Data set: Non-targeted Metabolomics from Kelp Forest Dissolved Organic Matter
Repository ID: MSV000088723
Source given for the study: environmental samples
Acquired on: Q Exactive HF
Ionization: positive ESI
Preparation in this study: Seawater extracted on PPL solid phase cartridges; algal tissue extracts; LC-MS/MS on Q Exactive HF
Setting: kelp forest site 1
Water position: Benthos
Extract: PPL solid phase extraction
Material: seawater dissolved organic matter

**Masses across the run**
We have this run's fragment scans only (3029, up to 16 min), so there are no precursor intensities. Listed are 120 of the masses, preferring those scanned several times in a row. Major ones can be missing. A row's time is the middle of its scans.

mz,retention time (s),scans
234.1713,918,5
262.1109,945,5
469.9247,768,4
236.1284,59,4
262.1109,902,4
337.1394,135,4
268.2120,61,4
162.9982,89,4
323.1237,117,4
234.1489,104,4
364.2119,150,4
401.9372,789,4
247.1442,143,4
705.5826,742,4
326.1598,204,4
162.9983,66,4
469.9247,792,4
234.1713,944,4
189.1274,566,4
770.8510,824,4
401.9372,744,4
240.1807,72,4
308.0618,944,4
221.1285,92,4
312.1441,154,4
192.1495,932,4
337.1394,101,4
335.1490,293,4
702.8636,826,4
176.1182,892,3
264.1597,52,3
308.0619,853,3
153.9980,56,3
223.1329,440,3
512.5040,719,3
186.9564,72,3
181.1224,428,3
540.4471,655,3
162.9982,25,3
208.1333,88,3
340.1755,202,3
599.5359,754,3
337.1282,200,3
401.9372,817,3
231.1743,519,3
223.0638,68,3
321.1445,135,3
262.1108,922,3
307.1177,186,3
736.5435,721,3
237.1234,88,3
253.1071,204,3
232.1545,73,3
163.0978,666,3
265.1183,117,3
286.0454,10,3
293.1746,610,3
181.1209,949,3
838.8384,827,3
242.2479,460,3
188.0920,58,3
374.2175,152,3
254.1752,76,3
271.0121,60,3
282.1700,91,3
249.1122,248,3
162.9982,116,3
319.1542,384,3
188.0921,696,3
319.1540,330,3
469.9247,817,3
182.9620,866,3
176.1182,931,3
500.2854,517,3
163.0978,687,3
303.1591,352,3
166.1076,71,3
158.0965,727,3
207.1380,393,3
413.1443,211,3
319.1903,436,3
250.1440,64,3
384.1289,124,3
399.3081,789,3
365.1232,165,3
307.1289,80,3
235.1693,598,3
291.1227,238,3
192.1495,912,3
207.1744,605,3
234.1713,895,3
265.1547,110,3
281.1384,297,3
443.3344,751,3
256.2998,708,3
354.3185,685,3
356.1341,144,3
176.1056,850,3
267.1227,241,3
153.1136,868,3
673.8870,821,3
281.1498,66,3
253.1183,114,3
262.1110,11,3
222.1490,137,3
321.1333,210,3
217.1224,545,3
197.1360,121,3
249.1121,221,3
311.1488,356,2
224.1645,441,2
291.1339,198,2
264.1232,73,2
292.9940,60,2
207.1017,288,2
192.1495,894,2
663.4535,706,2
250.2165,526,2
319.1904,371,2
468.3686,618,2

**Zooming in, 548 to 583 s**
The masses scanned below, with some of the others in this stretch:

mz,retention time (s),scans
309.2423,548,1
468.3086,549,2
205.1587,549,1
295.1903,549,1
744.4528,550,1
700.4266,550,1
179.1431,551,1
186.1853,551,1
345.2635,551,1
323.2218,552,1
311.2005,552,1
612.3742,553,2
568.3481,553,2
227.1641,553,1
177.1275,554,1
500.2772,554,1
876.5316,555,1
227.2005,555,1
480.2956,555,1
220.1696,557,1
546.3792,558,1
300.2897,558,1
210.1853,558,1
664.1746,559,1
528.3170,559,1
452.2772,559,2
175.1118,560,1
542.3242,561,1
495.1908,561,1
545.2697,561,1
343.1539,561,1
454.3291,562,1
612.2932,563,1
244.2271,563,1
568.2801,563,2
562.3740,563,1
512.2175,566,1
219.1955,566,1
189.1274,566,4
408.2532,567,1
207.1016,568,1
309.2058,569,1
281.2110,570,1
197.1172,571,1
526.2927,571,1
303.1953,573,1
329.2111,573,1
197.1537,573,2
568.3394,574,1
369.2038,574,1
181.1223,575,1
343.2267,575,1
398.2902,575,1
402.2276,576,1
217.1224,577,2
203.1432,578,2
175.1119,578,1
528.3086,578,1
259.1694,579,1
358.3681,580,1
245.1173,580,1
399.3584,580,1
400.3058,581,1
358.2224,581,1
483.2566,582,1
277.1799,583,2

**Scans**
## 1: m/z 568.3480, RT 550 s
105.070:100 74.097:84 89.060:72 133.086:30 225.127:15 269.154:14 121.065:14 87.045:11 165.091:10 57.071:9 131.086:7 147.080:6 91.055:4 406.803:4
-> Ion formula probably C30H50NO9+. This scan alone may not settle the call. Estimated probability 0.89.
Peak assignments:
- 57.071 C4H9+
- 87.045 C4H7O2+
- 89.060 C4H9O2+
- 105.070 C8H9+
- 121.065 C8H9O+
- 131.086 C10H11+
- 133.086 C6H13O3+
- 147.080 C10H11O+
- 165.091 C10H13O2+
- 225.127 C16H17O+
- 269.154 C18H21O2+

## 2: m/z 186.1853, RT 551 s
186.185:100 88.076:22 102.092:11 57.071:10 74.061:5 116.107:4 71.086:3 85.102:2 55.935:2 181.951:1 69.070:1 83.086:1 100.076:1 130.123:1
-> [M+H]+ of C11H23NO; probably undecanamide, CCCCCCCCCCC(N)=O or a near isomer. Estimated probability 0.73. Class: Fatty Acyls.
Peak assignments:
- 57.071 C4H9+
- 69.070 C5H9+
- 71.086 C5H11+
- 74.061 C3H8NO+
- 83.086 C6H11+
- 85.102 C6H13+
- 88.076 C4H10NO+ (loss of C7H14)
- 100.076 C5H10NO+ (loss of C6H14)
- 102.092 C5H12NO+ (loss of C6H12)
- 116.107 C6H14NO+ (loss of C5H10)
- 130.123 C7H16NO+ (loss of C4H8)
- 186.185 C11H24NO+ precursor

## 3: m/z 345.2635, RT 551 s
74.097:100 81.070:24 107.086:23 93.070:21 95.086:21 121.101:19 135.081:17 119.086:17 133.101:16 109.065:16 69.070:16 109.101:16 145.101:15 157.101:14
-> Ion formula probably C19H37O5+. This ion alone may not settle the call. Estimated probability 0.65.
Peak assignments:
- 69.070 C5H9+
- 81.070 C6H9+
- 93.070 C7H9+
- 95.086 C7H11+
- 107.086 C8H11+
- 109.065 C7H9O+
- 109.101 C8H13+
- 119.086 C9H11+
- 121.101 C9H13+
- 133.101 C10H13+
- 135.081 C9H11O+
- 145.101 C11H13+
- 157.101 C12H13+

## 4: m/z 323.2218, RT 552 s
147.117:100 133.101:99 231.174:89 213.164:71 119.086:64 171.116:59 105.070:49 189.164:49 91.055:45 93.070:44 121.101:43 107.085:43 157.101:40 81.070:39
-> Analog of 3-HYDROXY-4-(SUCCIN-2-YL)-CARYOLANE delta-LACTONE (CC12CCC3C(CC3(C)C)C3(C1)OC(=O)CC(C(=O)O)C3CC2); mass difference +2.0157, +H2. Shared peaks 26, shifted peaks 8. Ion C19H31O4+, neutral C19H30O4. The link is tentative.
Peak assignments:
- 81.070 C6H9+
- 91.055 C7H7+
- 93.070 C7H9+
- 105.070 C8H9+
- 107.085 C8H11+
- 119.086 C9H11+
- 121.101 C9H13+
- 133.101 C10H13+
- 147.117 C11H15+
- 157.101 C12H13+
- 171.116 C13H15+

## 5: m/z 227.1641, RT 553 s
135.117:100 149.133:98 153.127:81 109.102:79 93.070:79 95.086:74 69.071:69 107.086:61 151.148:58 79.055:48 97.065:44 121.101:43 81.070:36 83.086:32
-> C13H23O3+; most likely C13H22O3 as [M+H]+. No structure assigned. Estimated probability 0.79.
Peak assignments:
- 69.071 C5H9+
- 79.055 C6H7+
- 81.070 C6H9+
- 83.086 C6H11+
- 93.070 C7H9+
- 95.086 C7H11+
- 97.065 C6H9O+
- 107.086 C8H11+
- 109.102 C8H13+
- 121.101 C9H13+
- 135.117 C10H15+ (loss of C3H8O3)
- 149.133 C11H17+ (loss of C2H6O3)
- 151.148 C11H19+ (loss of C2H4O3)
- 153.127 C10H17O+ (loss of C3H6O2)
Candidates for C13H22O3 [M+H]+, with the chance of each:
- 0.44 Methyl dihydrojasmonate, CCCCCC1C(=O)CCC1CC(=O)OC
- 0.56 none of these

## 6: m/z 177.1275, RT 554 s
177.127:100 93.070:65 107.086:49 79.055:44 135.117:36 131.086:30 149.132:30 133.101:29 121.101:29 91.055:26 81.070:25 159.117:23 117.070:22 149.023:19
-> Ion formula C12H17O+; adduct and structure open. Estimated probability 1.00.
Peak assignments:
- 79.055 C6H7+ (loss of C6H10O)
- 81.070 C6H9+ (loss of C6H8O)
- 91.055 C7H7+ (loss of C5H10O)
- 93.070 C7H9+ (loss of C5H8O)
- 107.086 C8H11+ (loss of C4H6O)
- 117.070 C9H9+ (loss of C3H8O)
- 121.101 C9H13+ (loss of C3H4O)
- 131.086 C10H11+ (loss of C2H6O)
- 133.101 C10H13+ (loss of C2H4O)
- 135.117 C10H15+ (loss of C2H2O)
- 149.132 C11H17+ (loss of CO)
- 159.117 C12H15+ (loss of H2O)
- 177.127 C12H17O+ precursor

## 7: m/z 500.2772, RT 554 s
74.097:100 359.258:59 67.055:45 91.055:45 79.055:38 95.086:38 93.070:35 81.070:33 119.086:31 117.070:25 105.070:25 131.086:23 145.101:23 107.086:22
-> Lipid: LPE 20:5 (C25H42NO7P, [M+H]+). The chain is known only by its carbons and double bonds.
Peak assignments:
- 67.055 C5H7+
- 74.097 C4H12N+
- 79.055 C6H7+
- 81.070 C6H9+
- 91.055 C7H7+
- 93.070 C7H9+
- 95.086 C7H11+
- 105.070 C8H9+
- 107.086 C8H11+
- 117.070 C9H9+
- 119.086 C9H11+
- 131.086 C10H11+
- 145.101 C11H13+

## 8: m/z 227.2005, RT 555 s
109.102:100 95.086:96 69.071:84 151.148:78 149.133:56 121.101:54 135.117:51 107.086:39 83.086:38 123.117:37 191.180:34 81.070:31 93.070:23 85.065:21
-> C14H27O2+; most likely C14H26O2 as [M+H]+. No structure assigned. Estimated probability 0.95.
Peak assignments:
- 69.071 C5H9+
- 81.070 C6H9+
- 83.086 C6H11+
- 85.065 C5H9O+
- 93.070 C7H9+
- 95.086 C7H11+
- 107.086 C8H11+
- 109.102 C8H13+
- 121.101 C9H13+
- 123.117 C9H15+
- 149.133 C11H17+
- 151.148 C11H19+ (loss of C3H8O2)
- 191.180 C14H23+ (loss of 2 H2O)

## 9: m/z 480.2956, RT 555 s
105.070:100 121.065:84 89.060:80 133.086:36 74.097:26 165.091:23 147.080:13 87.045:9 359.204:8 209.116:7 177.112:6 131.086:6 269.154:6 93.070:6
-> Ion formula C26H42NO7+; adduct and structure open. Estimated probability 0.93.
Peak assignments:
- 87.045 C4H7O2+
- 93.070 C7H9+
- 105.070 C8H9+
- 121.065 C8H9O+
- 131.086 C10H11+
- 147.080 C10H11O+
- 165.091 C10H13O2+

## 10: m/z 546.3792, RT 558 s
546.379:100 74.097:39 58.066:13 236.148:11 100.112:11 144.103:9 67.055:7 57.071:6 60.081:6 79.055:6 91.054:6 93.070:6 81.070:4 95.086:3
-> Ion formula C32H52NO6+; adduct and structure open. Estimated probability 0.93.
Peak assignments:
- 57.071 C4H9+
- 58.066 C3H8N+
- 60.081 C3H10N+
- 67.055 C5H7+
- 74.097 C4H12N+
- 79.055 C6H7+
- 81.070 C6H9+
- 91.054 C7H7+
- 93.070 C7H9+
- 95.086 C7H11+
- 100.112 C6H14N+
- 144.103 C7H14NO2+
- 546.379 C32H52NO6+ precursor

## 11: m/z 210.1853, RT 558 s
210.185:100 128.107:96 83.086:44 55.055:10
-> Ion formula C13H24NO+; adduct and structure open. Estimated probability 1.00.
Peak assignments:
- 55.055 C4H7+
- 83.086 C6H11+
- 128.107 C7H14NO+ (loss of C6H10)
- 210.185 C13H24NO+ precursor
Candidates for C13H23NO [M+H]+, with the chance of each:
- 0.22 N,N-dicyclohexylformamide, O=CN(C1CCCCC1)C1CCCCC1
- 0.05 N-cyclohexylcyclohexanecarboxamide, O=C(NC1CCCCC1)C1CCCCC1
- 0.73 none of these

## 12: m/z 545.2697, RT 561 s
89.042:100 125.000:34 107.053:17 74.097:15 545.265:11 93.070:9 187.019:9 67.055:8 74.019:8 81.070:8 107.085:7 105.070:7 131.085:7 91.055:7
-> Fragments with one fitting formula: 131.085 C10H11+, 107.085 C8H11+, 105.070 C8H9+, 93.070 C7H9+, 91.055 C7H7+, 81.070 C6H9+, 74.097 C4H12N+, 67.055 C5H7+. No confident formula. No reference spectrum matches.

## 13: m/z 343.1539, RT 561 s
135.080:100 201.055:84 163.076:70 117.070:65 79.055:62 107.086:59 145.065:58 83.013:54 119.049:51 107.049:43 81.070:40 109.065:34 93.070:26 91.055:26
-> Ion formula C20H23O5+; adduct and structure open. Estimated probability 0.99.
Peak assignments:
- 79.055 C6H7+
- 81.070 C6H9+
- 83.013 C4H3O2+
- 91.055 C7H7+
- 93.070 C7H9+
- 107.049 C7H7O+
- 107.086 C8H11+
- 109.065 C7H9O+
- 117.070 C9H9+
- 119.049 C8H7O+
- 135.080 C9H11O+
- 145.065 C10H9O+
- 163.076 C10H11O2+
- 201.055 C12H9O3+

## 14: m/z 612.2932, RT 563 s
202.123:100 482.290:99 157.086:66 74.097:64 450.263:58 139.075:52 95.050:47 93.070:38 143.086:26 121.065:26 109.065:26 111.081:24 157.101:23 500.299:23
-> Candidate ion formulas, none certain: C30H47NO10P+, score 0.73; C35H43NNaO7+, score 0.09. If right, neutral C30H46NO10P, [M+H]+. Assuming C30H47NO10P+: assigned product ions: 450.263 C21H41NO7P+, 202.123 C13H16NO+, 157.101 C12H13+, 157.086 C8H13O3+, 143.086 C11H11+, 139.075 C8H11O2+, 121.065 C8H9O+, 111.081 C7H11O+, 109.065 C7H9O+, 95.050 C6H7O+, 93.070 C7H9+, 74.097 C4H12N+. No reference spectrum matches.

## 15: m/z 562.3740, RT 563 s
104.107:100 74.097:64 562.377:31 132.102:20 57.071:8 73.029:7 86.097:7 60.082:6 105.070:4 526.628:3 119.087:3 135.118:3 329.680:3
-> [M+H]+ of C32H51NO7; probably LDGCC 22:6, CCC=CCC=CCC=CCC=CCC=CCC=CCCC(=O)OCC(O)COC(OCC[N+](C)(C)C)C(=O)[O-] or a near isomer. Estimated probability 0.85.
Peak assignments:
- 57.071 C4H9+
- 60.082 C3H10N+
- 73.029 C3H5O2+
- 74.097 C4H12N+
- 86.097 C5H12N+
- 104.107 C5H14NO+
- 132.102 C6H14NO2+
- 562.377 C32H52NO7+ precursor
Candidates for C32H51NO7 [M+H]+, with the chance of each:
- 0.47 LDGCC 22:6, CCC=CCC=CCC=CCC=CCC=CCC=CCCC(=O)OCC(O)COC(OCC[N+](C)(C)C)C(=O)[O-]
- 0.04 CCC=CCC=CCC=CCC=CCC=CCC=CCCC(=O)OC(CO)COC(OCC[N+](C)(C)C)C(=O)[O-] (in silico)
- 0.49 none of these

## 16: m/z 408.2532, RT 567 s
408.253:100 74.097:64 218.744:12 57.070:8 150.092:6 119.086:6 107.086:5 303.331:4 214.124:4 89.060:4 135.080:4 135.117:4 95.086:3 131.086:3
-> Ion formula probably C26H34NO3+. Estimated probability 0.64.
Peak assignments:
- 57.070 C4H9+
- 74.097 C4H12N+
- 95.086 C7H11+
- 107.086 C8H11+
- 119.086 C9H11+
- 131.086 C10H11+
- 135.080 C9H11O+
- 135.117 C10H15+
- 150.092 C9H12NO+
- 214.124 C14H16NO+
- 408.253 C26H34NO3+ precursor
Candidates for C26H33NO3 [M+H]+, with the chance of each:
- 0.17 endiandramide B, rel-, CC(C)CNC(=O)C1C2C=CC3C1CC1C(CCCc4ccc5c(c4)OCO5)C2C31
- 0.83 none of these

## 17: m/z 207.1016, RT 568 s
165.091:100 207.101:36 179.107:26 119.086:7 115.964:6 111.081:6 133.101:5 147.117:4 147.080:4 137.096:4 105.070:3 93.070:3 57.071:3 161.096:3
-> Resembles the [M+H-H2O]+ spectrum of 3-(2-hydroxyphenyl)propanoate (O=C(O)CCc1ccccc1O, m/z 149.0597); the precursor differs by +C3H6O. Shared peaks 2, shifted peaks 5. That gives C12H15O3+. The scaffold is a hypothesis.
Peak assignments:
- 93.070 C7H9+
- 111.081 C7H11O+ (loss of C5H4O2)
- 137.096 C9H13O+ (loss of C3H2O2)
- 161.096 C11H13O+ (loss of CH2O2)
- 165.091 C10H13O2+ (loss of C2H2O)
- 179.107 C11H15O2+ (loss of CO)
- 207.101 C12H15O3+ precursor

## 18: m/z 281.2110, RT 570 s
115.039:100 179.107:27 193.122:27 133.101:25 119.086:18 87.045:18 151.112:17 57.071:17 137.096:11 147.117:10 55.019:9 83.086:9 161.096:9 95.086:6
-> Ion formula C17H29O3+; adduct and structure open. Estimated probability 0.96.
Peak assignments:
- 55.019 C3H3O+
- 57.071 C4H9+
- 83.086 C6H11+
- 87.045 C4H7O2+
- 95.086 C7H11+
- 115.039 C5H7O3+
- 119.086 C9H11+
- 133.101 C10H13+
- 137.096 C9H13O+
- 147.117 C11H15+
- 151.112 C10H15O+
- 179.107 C11H15O2+
- 193.122 C12H17O2+ (loss of C5H12O)

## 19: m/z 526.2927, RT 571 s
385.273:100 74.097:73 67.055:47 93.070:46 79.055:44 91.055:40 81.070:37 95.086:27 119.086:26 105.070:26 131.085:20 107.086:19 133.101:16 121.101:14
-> LPE 22:6, C27H44NO7P, [M+H]+; lysophosphatidylethanolamine by its class-specific fragments. Double-bond position and branching are not determined.
Peak assignments:
- 67.055 C5H7+
- 74.097 C4H12N+
- 79.055 C6H7+
- 81.070 C6H9+
- 91.055 C7H7+
- 93.070 C7H9+
- 95.086 C7H11+
- 105.070 C8H9+
- 107.086 C8H11+
- 119.086 C9H11+
- 121.101 C9H13+
- 131.085 C10H11+
- 133.101 C10H13+

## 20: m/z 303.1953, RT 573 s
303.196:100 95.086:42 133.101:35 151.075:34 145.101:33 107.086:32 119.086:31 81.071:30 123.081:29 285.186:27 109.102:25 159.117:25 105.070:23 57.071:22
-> Ion formula C19H27O3+; adduct and structure open. Estimated probability 1.00.
Peak assignments:
- 57.071 C4H9+
- 81.071 C6H9+
- 95.086 C7H11+
- 105.070 C8H9+
- 107.086 C8H11+
- 109.102 C8H13+
- 119.086 C9H11+
- 123.081 C8H11O+
- 133.101 C10H13+
- 145.101 C11H13+
- 151.075 C9H11O2+
- 159.117 C12H15+
- 285.186 C19H25O2+ (loss of H2O)
- 303.196 C19H27O3+ precursor

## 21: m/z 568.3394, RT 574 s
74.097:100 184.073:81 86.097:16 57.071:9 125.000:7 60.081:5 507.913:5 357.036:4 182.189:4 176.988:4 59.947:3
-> Ion formula C30H51NO7P+; adduct and structure open. Estimated probability 0.98.
Peak assignments:
- 57.071 C4H9+
- 60.081 C3H10N+
- 74.097 C4H12N+
- 86.097 C5H12N+
- 125.000 C2H6O4P+
- 184.073 C5H15NO4P+

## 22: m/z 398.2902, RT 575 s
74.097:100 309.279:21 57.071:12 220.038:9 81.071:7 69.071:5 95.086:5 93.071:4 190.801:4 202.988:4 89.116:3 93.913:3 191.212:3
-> Ion formula C22H40NO5+; adduct and structure open. Estimated probability 0.99.
Peak assignments:
- 57.071 C4H9+
- 69.071 C5H9+
- 74.097 C4H12N+
- 81.071 C6H9+
- 93.071 C7H9+
- 95.086 C7H11+

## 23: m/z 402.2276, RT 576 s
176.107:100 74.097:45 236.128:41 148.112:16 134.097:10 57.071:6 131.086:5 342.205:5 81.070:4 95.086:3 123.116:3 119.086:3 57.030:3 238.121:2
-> Ion formula probably C23H32NO5+. Estimated probability 0.88.
Peak assignments:
- 57.071 C4H9+
- 74.097 C4H12N+
- 131.086 C10H11+
- 134.097 C9H12N+
- 148.112 C10H14N+
- 176.107 C11H14NO+
- 236.128 C13H18NO3+

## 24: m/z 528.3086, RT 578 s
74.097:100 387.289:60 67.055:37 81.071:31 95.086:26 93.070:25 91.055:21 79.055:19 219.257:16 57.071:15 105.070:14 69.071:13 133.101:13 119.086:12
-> lysophosphatidylethanolamine; LPE 22:5; C27H46NO7P; [M+H]+. The chain is known only by its carbons and double bonds.
Peak assignments:
- 57.071 C4H9+
- 67.055 C5H7+
- 69.071 C5H9+
- 74.097 C4H12N+
- 79.055 C6H7+
- 81.071 C6H9+
- 91.055 C7H7+
- 93.070 C7H9+
- 95.086 C7H11+
- 105.070 C8H9+
- 119.086 C9H11+
- 133.101 C10H13+
- 387.289 C25H39O3+

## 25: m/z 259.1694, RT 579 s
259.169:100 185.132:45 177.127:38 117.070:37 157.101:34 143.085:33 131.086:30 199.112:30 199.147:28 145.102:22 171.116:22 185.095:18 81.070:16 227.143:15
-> Ion formula C17H23O2+; adduct and structure open. Estimated probability 1.00.
Peak assignments:
- 81.070 C6H9+
- 117.070 C9H9+
- 131.086 C10H11+
- 143.085 C11H11+
- 145.102 C11H13+
- 157.101 C12H13+
- 171.116 C13H15+ (loss of C4H8O2)
- 177.127 C12H17O+ (loss of C5H6O)
- 185.132 C14H17+ (loss of C3H6O2)
- 199.112 C14H15O+ (loss of C3H8O)
- 227.143 C16H19O+ (loss of CH4O)
- 259.169 C17H23O2+ precursor

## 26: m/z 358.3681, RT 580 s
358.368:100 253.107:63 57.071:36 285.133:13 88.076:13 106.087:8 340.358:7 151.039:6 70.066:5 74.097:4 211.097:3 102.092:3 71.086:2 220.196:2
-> C22H48NO2+; most likely C22H47NO2 as [M+H]+. No structure assigned.

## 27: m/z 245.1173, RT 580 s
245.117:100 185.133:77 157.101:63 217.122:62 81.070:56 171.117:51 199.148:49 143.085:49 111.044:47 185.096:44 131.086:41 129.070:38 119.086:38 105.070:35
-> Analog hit: parthenolide | C=C1C(=O)OC2C1CCC(C)=CCCC1(C)OC21 | [M+H-H2O]+ | delta +13.9793 | +O -H2. (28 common, 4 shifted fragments) That gives C15H17O3+. Treat the relationship as a lead only.
Peak assignments:
- 81.070 C6H9+
- 105.070 C8H9+
- 119.086 C9H11+
- 129.070 C10H9+
- 131.086 C10H11+
- 143.085 C11H11+
- 157.101 C12H13+ (loss of C3H4O3)
- 171.117 C13H15+ (loss of C2H2O3)
- 185.096 C13H13O+ (loss of C2H4O2)
- 217.122 C14H17O2+ (loss of CO)
- 245.117 C15H17O3+ precursor

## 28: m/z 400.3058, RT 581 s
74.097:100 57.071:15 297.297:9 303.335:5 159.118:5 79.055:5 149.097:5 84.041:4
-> Ion formula C22H42NO5+; adduct and structure open. Estimated probability 0.91.
Peak assignments:
- 57.071 C4H9+
- 74.097 C4H12N+
- 79.055 C6H7+
- 149.097 C10H13O+

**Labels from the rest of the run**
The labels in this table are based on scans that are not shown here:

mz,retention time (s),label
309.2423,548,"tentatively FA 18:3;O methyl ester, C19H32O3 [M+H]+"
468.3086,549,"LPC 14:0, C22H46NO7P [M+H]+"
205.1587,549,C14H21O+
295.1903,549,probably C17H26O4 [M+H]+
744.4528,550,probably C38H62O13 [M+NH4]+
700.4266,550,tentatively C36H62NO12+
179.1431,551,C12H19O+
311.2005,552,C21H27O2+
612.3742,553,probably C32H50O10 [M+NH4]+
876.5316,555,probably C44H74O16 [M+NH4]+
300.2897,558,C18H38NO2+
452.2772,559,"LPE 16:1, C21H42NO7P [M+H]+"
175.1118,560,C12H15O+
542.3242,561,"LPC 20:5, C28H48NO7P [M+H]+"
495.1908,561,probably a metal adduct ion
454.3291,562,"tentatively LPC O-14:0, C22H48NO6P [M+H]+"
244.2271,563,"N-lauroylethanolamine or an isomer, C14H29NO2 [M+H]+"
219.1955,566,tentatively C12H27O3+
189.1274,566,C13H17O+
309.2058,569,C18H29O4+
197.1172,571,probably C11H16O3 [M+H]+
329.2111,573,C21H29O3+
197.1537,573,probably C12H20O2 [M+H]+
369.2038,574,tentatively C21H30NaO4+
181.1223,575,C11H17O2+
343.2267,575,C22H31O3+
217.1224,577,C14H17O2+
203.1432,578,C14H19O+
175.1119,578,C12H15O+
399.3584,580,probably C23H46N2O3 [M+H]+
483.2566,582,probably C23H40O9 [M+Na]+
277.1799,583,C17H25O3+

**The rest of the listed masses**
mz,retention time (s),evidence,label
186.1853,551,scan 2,"likely undecanamide or an isomer, C11H23NO [M+H]+"
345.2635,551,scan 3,tentatively C19H37O5+
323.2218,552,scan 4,C19H31O4+
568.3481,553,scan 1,tentatively C30H50NO9+
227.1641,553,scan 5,probably C13H22O3 [M+H]+
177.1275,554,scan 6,C12H17O+
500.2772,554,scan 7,"LPE 20:5, C25H42NO7P [M+H]+"
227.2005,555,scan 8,probably C14H26O2 [M+H]+
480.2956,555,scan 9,C26H42NO7+
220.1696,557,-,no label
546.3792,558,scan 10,C32H52NO6+
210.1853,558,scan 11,C13H24NO+
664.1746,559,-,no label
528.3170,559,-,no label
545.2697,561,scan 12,no label
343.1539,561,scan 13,C20H23O5+
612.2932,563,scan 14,no label
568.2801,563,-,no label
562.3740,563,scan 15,"likely LDGCC 22:6 or an isomer, C32H51NO7 [M+H]+"
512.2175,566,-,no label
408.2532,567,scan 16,tentatively C26H34NO3+
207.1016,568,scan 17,C12H15O3+
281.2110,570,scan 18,C17H29O3+
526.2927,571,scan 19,"LPE 22:6, C27H44NO7P [M+H]+"
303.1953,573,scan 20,C19H27O3+
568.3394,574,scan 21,C30H51NO7P+
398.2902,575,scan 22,C22H40NO5+
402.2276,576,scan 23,tentatively C23H32NO5+
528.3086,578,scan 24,"LPE 22:5, C27H46NO7P [M+H]+"
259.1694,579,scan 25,C17H23O2+
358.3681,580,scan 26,probably C22H47NO2 [M+H]+
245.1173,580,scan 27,C15H17O3+
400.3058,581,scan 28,C22H42NO5+
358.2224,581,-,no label